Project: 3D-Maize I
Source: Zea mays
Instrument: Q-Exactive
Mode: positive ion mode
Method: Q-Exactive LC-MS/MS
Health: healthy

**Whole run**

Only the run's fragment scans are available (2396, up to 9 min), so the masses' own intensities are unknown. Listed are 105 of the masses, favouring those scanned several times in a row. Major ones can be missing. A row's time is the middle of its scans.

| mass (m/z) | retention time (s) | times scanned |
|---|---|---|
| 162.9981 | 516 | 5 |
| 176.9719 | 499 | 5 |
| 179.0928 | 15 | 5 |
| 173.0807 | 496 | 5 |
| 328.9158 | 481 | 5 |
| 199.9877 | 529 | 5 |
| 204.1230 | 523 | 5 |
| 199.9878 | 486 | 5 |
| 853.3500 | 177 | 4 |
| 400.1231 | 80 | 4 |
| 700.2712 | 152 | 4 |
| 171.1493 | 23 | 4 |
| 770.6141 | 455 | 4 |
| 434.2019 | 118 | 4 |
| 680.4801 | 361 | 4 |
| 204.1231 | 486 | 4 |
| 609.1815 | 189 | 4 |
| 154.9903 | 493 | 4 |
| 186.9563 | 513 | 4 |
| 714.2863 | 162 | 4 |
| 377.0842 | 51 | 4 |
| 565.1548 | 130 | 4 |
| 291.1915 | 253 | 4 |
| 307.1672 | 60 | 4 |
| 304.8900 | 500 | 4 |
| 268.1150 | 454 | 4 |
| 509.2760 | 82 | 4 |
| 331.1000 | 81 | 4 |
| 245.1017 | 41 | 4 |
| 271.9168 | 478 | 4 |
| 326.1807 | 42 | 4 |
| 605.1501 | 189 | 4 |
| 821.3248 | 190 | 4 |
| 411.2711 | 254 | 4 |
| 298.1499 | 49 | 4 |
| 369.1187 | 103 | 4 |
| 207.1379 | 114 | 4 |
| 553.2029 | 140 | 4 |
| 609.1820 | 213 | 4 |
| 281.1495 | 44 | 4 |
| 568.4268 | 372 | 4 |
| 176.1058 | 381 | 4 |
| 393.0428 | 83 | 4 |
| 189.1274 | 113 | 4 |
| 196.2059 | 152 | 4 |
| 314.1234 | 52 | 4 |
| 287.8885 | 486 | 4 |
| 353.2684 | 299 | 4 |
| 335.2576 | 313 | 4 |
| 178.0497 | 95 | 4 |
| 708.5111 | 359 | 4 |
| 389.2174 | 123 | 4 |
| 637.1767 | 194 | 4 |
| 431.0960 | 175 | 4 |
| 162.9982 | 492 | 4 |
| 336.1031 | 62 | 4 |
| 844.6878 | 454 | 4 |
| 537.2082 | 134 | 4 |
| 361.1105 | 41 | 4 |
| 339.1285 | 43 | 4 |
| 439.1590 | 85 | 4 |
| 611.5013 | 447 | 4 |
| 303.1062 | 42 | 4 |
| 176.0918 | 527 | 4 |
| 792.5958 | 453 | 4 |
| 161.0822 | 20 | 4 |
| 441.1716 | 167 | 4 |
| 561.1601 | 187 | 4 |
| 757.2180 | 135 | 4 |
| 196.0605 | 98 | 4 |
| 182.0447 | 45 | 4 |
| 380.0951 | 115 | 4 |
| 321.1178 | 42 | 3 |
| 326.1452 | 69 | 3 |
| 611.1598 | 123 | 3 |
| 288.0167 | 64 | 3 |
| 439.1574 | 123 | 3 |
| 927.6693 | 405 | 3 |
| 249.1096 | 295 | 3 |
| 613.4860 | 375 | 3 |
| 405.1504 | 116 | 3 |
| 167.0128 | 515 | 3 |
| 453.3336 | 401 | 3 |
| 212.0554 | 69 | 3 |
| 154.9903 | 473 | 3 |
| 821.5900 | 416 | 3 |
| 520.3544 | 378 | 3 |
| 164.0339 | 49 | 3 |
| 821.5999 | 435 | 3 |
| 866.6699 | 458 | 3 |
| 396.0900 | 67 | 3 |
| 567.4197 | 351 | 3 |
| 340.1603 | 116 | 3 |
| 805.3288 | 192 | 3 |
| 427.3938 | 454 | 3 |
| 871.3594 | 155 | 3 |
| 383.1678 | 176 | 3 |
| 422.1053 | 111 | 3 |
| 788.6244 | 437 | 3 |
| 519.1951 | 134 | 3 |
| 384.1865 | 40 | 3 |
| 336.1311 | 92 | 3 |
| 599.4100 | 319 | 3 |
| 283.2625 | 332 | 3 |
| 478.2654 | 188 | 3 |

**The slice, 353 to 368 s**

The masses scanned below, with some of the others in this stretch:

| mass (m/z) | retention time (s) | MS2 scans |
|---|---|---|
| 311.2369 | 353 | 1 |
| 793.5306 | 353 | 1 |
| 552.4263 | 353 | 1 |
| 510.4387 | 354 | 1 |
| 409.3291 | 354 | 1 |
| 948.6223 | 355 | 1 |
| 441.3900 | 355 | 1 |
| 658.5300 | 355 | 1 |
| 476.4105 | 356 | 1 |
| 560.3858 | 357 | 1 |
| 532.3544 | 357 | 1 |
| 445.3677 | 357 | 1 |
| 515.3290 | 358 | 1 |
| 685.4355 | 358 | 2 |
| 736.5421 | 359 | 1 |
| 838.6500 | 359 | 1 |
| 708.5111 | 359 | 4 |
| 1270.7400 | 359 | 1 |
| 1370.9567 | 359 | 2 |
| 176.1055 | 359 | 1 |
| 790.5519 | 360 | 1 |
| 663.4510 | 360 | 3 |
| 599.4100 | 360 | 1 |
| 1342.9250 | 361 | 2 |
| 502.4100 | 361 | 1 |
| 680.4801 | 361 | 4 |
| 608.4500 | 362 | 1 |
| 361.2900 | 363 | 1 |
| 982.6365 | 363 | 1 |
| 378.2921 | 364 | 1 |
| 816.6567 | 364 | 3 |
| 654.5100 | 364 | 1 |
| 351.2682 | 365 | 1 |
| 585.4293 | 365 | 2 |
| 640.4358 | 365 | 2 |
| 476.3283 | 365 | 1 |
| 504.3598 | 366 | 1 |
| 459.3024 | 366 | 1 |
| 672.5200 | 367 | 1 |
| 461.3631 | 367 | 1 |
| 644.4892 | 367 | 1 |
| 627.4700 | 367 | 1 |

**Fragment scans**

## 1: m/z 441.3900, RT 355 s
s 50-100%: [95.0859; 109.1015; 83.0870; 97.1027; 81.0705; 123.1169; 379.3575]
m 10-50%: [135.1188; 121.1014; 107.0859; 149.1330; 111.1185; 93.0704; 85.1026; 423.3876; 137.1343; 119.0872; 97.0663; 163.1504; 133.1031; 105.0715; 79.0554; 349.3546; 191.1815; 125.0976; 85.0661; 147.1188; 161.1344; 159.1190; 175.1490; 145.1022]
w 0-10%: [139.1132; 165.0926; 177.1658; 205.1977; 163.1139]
Fragments with one fitting formula: 123.1169 C9H15+, 121.1014 C9H13+, 109.1015 C8H13+, 95.0859 C7H11+, 81.0705 C6H9+.

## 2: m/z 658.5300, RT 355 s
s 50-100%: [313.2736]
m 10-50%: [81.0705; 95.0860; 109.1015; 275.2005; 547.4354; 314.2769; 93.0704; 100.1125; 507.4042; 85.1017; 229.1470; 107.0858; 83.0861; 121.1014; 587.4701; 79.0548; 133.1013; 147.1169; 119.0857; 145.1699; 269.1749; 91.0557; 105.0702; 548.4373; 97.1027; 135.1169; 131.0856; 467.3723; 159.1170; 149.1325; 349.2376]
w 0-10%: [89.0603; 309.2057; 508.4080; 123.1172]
Fragments with one fitting formula: 109.1015 C8H13+, 100.1125 C6H14N+, 95.0860 C7H11+, 93.0704 C7H9+, 81.0705 C6H9+.

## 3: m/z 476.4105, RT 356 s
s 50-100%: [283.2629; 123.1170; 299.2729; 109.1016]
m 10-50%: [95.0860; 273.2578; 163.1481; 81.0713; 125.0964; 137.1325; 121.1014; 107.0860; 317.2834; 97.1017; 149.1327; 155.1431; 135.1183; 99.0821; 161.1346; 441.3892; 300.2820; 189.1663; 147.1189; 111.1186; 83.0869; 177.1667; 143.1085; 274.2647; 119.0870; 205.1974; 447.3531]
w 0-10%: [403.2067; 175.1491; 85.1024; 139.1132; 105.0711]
Ion C30H54NO3+, likely [M+NH4]+ of C30H50O3; structure open.

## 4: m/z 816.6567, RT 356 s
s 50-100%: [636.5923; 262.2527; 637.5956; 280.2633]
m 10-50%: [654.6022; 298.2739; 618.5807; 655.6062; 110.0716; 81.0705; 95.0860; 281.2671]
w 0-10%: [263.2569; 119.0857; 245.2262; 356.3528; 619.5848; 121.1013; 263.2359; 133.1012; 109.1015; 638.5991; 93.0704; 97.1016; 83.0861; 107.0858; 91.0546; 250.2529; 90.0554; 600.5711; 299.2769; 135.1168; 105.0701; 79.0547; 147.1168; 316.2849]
Tentatively the lipid HexCer 40:1;O4 (C46H89NO10, [M+H]+).

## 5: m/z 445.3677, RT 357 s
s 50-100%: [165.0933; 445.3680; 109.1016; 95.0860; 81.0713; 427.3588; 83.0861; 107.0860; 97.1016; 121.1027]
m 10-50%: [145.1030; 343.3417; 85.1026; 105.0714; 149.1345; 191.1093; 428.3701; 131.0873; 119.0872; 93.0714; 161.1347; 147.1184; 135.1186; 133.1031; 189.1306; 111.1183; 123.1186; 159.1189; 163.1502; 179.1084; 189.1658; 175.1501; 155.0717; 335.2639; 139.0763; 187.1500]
Fragments: 427.3588 C29H47O2+, 109.1016 C8H13+, 95.0860 C7H11+. Best ion formula, uncertain: C29H49O3+. Some main peaks are unassigned, so the spectrum may be mixed.

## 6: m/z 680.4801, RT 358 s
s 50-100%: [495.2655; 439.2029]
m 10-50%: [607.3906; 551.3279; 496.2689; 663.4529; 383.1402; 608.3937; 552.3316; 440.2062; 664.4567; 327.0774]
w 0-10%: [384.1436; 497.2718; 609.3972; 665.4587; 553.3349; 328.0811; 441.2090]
Assigned ions: 663.4529 C42H64O4P+, 607.3906 C38H56O4P+, 551.3279 C34H48O4P+, 495.2655 C30H40O4P+, 439.2029 C26H32O4P+, 383.1402 C22H24O4P+. [M+NH4]+ of C42H63O4P, probably Tris(2,4-di-tert-butylphenyl)phosphate, CC(C)(C)c1ccc(OP(=O)(Oc2ccc(C(C)(C)C)cc2C(C)(C)C)Oc2ccc(C(C)(C)C)cc2C(C)(C)C)c(C(C)(C)C)c1. Likely class: Organic phosphoric acids and derivatives.
Ranked candidates for C42H63O4P [M+NH4]+: Tris(2,4-di-tert-butylphenyl)phosphate, CC(C)(C)c1ccc(OP(=O)(Oc2ccc(C(C)(C)C)cc2C(C)(C)C)Oc2ccc(C(C)(C)C)cc2C(C)(C)C)c(C(C)(C)C)c1 86% | other 14%

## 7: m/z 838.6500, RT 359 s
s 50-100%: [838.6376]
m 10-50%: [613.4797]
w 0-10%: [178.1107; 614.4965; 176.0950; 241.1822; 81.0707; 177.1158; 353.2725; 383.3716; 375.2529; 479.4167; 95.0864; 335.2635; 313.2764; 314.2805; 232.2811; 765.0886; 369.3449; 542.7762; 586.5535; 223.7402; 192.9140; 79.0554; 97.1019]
Fragments with one fitting formula: 95.0864 C7H11+, 81.0707 C6H9+.

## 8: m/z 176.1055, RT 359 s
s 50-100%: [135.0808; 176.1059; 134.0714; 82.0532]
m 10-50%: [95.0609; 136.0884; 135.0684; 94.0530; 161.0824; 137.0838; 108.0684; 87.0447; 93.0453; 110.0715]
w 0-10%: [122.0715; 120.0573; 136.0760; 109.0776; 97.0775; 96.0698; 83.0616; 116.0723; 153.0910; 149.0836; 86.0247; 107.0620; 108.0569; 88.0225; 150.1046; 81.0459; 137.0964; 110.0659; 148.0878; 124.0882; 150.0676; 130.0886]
Fragments with one fitting formula: 135.0808 C9H11O+, 134.0714 C7H8N3+, 122.0715 C6H8N3+, 110.0715 C5H8N3+, 87.0447 C4H7O2+.

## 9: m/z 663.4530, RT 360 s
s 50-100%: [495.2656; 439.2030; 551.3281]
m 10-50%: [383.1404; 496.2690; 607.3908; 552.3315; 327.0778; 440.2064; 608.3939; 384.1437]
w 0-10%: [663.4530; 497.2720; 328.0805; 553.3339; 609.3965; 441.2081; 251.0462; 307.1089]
Appears at about the same time as scan 6, and the two masses fit one molecule, C42H63O4P, as [M+NH4]+ there and [M+H]+ here. Fragments: 551.3281 C34H48O4P+, 495.2656 C30H40O4P+, 439.2030 C26H32O4P+, 383.1404 C22H24O4P+. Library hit: Tris(2,4-di-tert-butylphenyl)phosphate; C42H63O4P; [M+H]+; CC(C)(C)c1ccc(OP(=O)(Oc2ccc(C(C)(C)C)cc2C(C)(C)C)Oc2ccc(C(C)(C)C)cc2C(C)(C)C)c(C(C)(C)C)c1. Belongs to Organic acids and derivatives > Organic phosphoric acids and derivatives.

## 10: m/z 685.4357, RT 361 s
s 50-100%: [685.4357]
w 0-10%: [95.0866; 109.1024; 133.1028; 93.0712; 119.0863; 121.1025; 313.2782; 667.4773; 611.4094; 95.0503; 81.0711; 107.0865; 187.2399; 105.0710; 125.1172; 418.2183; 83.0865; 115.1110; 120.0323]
Comes out with scan 6, and together they fit one molecule, C42H63O4P, as [M+NH4]+ there and [M+Na]+ here. So this ion is probably C42H63NaO4P+.

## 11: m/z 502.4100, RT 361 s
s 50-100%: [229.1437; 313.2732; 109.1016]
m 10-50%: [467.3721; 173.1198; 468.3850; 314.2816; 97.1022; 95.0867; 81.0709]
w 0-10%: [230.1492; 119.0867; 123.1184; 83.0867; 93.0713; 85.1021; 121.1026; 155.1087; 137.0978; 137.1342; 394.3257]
Assigned ions: 313.2732 C19H37O3+, 229.1437 C12H21O4+. The ion is C28H56NO6+. Likely class: Glycerolipids.

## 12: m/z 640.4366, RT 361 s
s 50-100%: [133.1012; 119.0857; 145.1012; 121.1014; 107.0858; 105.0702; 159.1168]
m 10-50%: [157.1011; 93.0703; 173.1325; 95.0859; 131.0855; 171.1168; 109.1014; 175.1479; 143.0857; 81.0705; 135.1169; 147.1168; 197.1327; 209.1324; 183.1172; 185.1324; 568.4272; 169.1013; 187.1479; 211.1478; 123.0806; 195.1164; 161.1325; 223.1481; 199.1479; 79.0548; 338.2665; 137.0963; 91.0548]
Assigned ions: 145.1012 C11H13+, 133.1012 C10H13+, 119.0857 C9H11+. Best ion formula, uncertain: C42H58NO4+.

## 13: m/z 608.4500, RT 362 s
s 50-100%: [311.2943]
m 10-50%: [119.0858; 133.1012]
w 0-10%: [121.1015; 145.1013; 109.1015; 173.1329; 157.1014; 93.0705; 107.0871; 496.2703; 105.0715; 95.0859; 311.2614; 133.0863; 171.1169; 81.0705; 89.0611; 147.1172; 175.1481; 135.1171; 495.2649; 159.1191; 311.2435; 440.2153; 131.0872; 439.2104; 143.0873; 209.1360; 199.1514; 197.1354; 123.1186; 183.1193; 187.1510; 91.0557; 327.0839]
Formula candidates: C35H62NO7+ 0.24. Fragments with one fitting formula: 145.1013 C11H13+, 133.1012 C10H13+, 121.1015 C9H13+, 119.0858 C9H11+, 109.1015 C8H13+.

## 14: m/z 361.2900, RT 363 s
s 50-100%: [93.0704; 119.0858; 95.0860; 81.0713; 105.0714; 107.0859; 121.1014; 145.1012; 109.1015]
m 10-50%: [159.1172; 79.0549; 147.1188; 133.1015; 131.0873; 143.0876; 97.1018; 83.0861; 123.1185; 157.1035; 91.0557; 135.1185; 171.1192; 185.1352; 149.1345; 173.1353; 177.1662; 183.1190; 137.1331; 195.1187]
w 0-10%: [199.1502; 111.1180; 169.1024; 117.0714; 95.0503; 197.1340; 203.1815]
Formula candidates: C27H37+ 0.14. Fragments with one fitting formula: 121.1014 C9H13+, 119.0858 C9H11+, 107.0859 C8H11+, 95.0860 C7H11+, 93.0704 C7H9+.

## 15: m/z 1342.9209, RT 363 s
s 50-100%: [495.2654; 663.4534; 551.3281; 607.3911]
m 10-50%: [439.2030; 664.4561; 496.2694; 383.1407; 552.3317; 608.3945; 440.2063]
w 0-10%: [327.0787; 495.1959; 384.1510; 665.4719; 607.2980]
Elutes with scan 6, and the two masses fit one molecule, C42H63O4P, as [M+NH4]+ there and [2M+NH4]+ here. So this ion is probably C84H130NO8P2+.

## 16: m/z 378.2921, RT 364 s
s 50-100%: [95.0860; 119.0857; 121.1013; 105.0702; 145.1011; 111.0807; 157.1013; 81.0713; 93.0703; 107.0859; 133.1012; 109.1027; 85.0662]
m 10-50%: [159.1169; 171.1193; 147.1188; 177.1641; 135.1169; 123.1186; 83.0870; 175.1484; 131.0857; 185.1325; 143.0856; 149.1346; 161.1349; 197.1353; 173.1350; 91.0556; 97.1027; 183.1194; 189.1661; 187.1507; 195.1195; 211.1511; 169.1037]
Assigned product ions: 157.1013 C12H13+, 145.1011 C11H13+, 121.1013 C9H13+, 119.0857 C9H11+, 105.0702 C8H9+, 95.0860 C7H11+. Formula only (level 4): C25H35N3, [M+H]+.

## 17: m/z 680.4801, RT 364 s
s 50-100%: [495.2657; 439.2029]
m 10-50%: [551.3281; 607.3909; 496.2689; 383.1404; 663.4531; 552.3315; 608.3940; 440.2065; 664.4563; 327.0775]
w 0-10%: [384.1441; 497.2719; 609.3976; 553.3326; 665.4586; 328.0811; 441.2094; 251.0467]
Assigned product ions: 607.3909 C38H56O4P+, 551.3281 C34H48O4P+, 495.2657 C30H40O4P+, 439.2029 C26H32O4P+. [M+NH4]+ of C42H63O4P, probably Tris(2,4-di-tert-butylphenyl)phosphate, CC(C)(C)c1ccc(OP(=O)(Oc2ccc(C(C)(C)C)cc2C(C)(C)C)Oc2ccc(C(C)(C)C)cc2C(C)(C)C)c(C(C)(C)C)c1. Likely class: Organic phosphoric acids and derivatives.
Ranked candidates for C42H63O4P [M+NH4]+: Tris(2,4-di-tert-butylphenyl)phosphate, CC(C)(C)c1ccc(OP(=O)(Oc2ccc(C(C)(C)C)cc2C(C)(C)C)Oc2ccc(C(C)(C)C)cc2C(C)(C)C)c(C(C)(C)C)c1 86% | other 14%

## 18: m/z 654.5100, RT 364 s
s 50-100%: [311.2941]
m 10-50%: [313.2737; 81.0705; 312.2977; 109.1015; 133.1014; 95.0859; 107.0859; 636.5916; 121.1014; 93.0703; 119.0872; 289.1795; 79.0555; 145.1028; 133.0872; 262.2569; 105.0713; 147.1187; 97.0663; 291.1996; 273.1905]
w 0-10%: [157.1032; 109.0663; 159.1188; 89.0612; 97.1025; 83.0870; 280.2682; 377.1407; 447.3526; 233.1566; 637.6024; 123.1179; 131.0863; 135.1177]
Best ion formula, uncertain: C41H68NO5+. Another ion of the same compound would help confirm this.

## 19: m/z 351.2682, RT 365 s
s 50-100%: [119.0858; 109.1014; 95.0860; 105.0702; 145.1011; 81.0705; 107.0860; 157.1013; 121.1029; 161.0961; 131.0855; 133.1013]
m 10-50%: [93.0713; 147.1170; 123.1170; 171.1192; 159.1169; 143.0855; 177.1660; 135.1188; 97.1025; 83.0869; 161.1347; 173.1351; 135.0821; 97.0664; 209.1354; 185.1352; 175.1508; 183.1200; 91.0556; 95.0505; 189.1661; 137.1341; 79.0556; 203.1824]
Fragment formulas: 119.0858 C9H11+, 109.1014 C8H13+. The ion is C25H35O+. Likely class: Prenol lipids.

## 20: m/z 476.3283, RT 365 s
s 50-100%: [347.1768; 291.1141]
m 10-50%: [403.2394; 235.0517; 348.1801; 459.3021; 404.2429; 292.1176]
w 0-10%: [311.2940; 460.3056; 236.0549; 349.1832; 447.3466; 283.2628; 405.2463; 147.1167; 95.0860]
Peaks explained: 347.1768 C20H28O3P+, 291.1141 C16H20O3P+. [M+NH4]+ of C28H43O3P; best candidate, uncertain: bis(2,4-ditert-butylphenyl) hydrogen phosphite, CC(C)(C)c1ccc(OP(O)Oc2ccc(C(C)(C)C)cc2C(C)(C)C)c(C(C)(C)C)c1. Likely class: Benzene and substituted derivatives.
Ranked candidates for C28H43O3P [M+NH4]+: bis(2,4-ditert-butylphenyl) hydrogen phosphite, CC(C)(C)c1ccc(OP(O)Oc2ccc(C(C)(C)C)cc2C(C)(C)C)c(C(C)(C)C)c1 59% | other 41%

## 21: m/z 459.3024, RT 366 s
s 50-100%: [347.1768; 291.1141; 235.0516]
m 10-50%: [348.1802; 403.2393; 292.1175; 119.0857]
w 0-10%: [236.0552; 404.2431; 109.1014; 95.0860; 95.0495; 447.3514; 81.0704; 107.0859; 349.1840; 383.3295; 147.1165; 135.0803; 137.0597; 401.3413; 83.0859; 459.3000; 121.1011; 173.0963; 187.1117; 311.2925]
Appears at about the same time as scan 20, and the two masses fit one molecule, C28H43O3P, as [M+NH4]+ there and [M+H]+ here. The ion is then C28H44O3P+.
Ranked candidates for C28H43O3P [M+H]+: bis(2,4-ditert-butylphenyl) hydrogen phosphite, CC(C)(C)c1ccc(OP(O)Oc2ccc(C(C)(C)C)cc2C(C)(C)C)c(C(C)(C)C)c1 49% | bis(3,5-ditert-butylphenyl) hydrogen phosphite, CC(C)(C)c1cc(OP(O)Oc2cc(C(C)(C)C)cc(C(C)(C)C)c2)cc(C(C)(C)C)c1 3% | bis(3,4-ditert-butylphenyl) hydrogen phosphite, CC(C)(C)c1ccc(OP(O)Oc2ccc(C(C)(C)C)c(C(C)(C)C)c2)cc1C(C)(C)C 3% | other 45%

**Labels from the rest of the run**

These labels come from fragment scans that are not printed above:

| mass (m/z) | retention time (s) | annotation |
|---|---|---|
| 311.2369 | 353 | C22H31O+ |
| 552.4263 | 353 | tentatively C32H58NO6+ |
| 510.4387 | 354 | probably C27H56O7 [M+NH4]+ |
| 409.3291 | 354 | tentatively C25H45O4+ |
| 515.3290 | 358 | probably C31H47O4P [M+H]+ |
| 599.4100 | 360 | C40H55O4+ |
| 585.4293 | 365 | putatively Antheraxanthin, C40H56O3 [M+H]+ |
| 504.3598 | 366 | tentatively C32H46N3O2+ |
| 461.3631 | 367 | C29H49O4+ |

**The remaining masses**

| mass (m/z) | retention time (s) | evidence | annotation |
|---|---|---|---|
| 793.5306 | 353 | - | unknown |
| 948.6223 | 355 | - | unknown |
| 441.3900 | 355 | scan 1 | unknown |
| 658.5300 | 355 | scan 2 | unknown |
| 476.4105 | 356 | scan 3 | probably C30H50O3 [M+NH4]+ |
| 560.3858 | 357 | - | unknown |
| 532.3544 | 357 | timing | probably [M+NH4]+ of the molecule that gives 515.3290 (C31H47O4P) |
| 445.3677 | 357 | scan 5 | tentatively C29H49O3+ (the spectrum may be mixed) |
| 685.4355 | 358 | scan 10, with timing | probably [M+Na]+ of the molecule that gives 663.4510 (putatively Tris(2,4-di-tert-butylphenyl)phosphate), usually a lab contaminant |
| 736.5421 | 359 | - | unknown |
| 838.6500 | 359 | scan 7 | unknown |
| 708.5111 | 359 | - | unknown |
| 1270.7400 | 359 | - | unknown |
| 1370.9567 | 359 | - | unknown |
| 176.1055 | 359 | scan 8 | unknown |
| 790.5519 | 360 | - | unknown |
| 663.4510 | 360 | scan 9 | putatively Tris(2,4-di-tert-butylphenyl)phosphate, C42H63O4P [M+H]+, usually a lab contaminant |
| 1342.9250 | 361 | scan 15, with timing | probably [2M+NH4]+ of the molecule that gives 663.4510 (putatively Tris(2,4-di-tert-butylphenyl)phosphate), usually a lab contaminant |
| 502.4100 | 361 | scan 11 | C28H56NO6+ |
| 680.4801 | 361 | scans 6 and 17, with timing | probably [M+NH4]+ of the molecule that gives 663.4510 (putatively Tris(2,4-di-tert-butylphenyl)phosphate), usually a lab contaminant |
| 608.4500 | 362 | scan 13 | unknown |
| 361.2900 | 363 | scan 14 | unknown |
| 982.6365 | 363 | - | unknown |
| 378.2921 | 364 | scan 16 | probably C25H35N3 [M+H]+ |
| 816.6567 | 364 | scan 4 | tentatively HexCer 40:1;O4, C46H89NO10 [M+H]+ |
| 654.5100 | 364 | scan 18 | tentatively C41H68NO5+ |
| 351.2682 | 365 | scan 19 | C25H35O+ |
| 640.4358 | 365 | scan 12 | tentatively C42H58NO4+ |
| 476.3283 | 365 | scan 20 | tentatively bis(2,4-ditert-butylphenyl) hydrogen phosphite, C28H43O3P [M+NH4]+, usually a lab contaminant |
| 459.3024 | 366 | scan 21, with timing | probably [M+H]+ of the molecule that gives 476.3283 (C28H43O3P), usually a lab contaminant |
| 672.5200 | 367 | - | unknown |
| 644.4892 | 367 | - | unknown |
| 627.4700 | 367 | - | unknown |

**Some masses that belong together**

- At 358 s, 2 masses probably come from one molecule, C31H47O4P: 515.3290 [M+H]+ and 532.3544 [M+NH4]+.
- At 360 s, 4 masses probably come from one molecule, putatively Tris(2,4-di-tert-butylphenyl)phosphate (C42H63O4P), usually a lab contaminant: 663.4510 [M+H]+, 685.4355 [M+Na]+, 680.4801 [M+NH4]+ and 1342.9250 [2M+NH4]+.
- At 365 s, 2 masses probably come from one molecule, tentatively bis(2,4-ditert-butylphenyl) hydrogen phosphite (C28H43O3P), usually a lab contaminant: 476.3283 [M+NH4]+ and 459.3024 [M+H]+.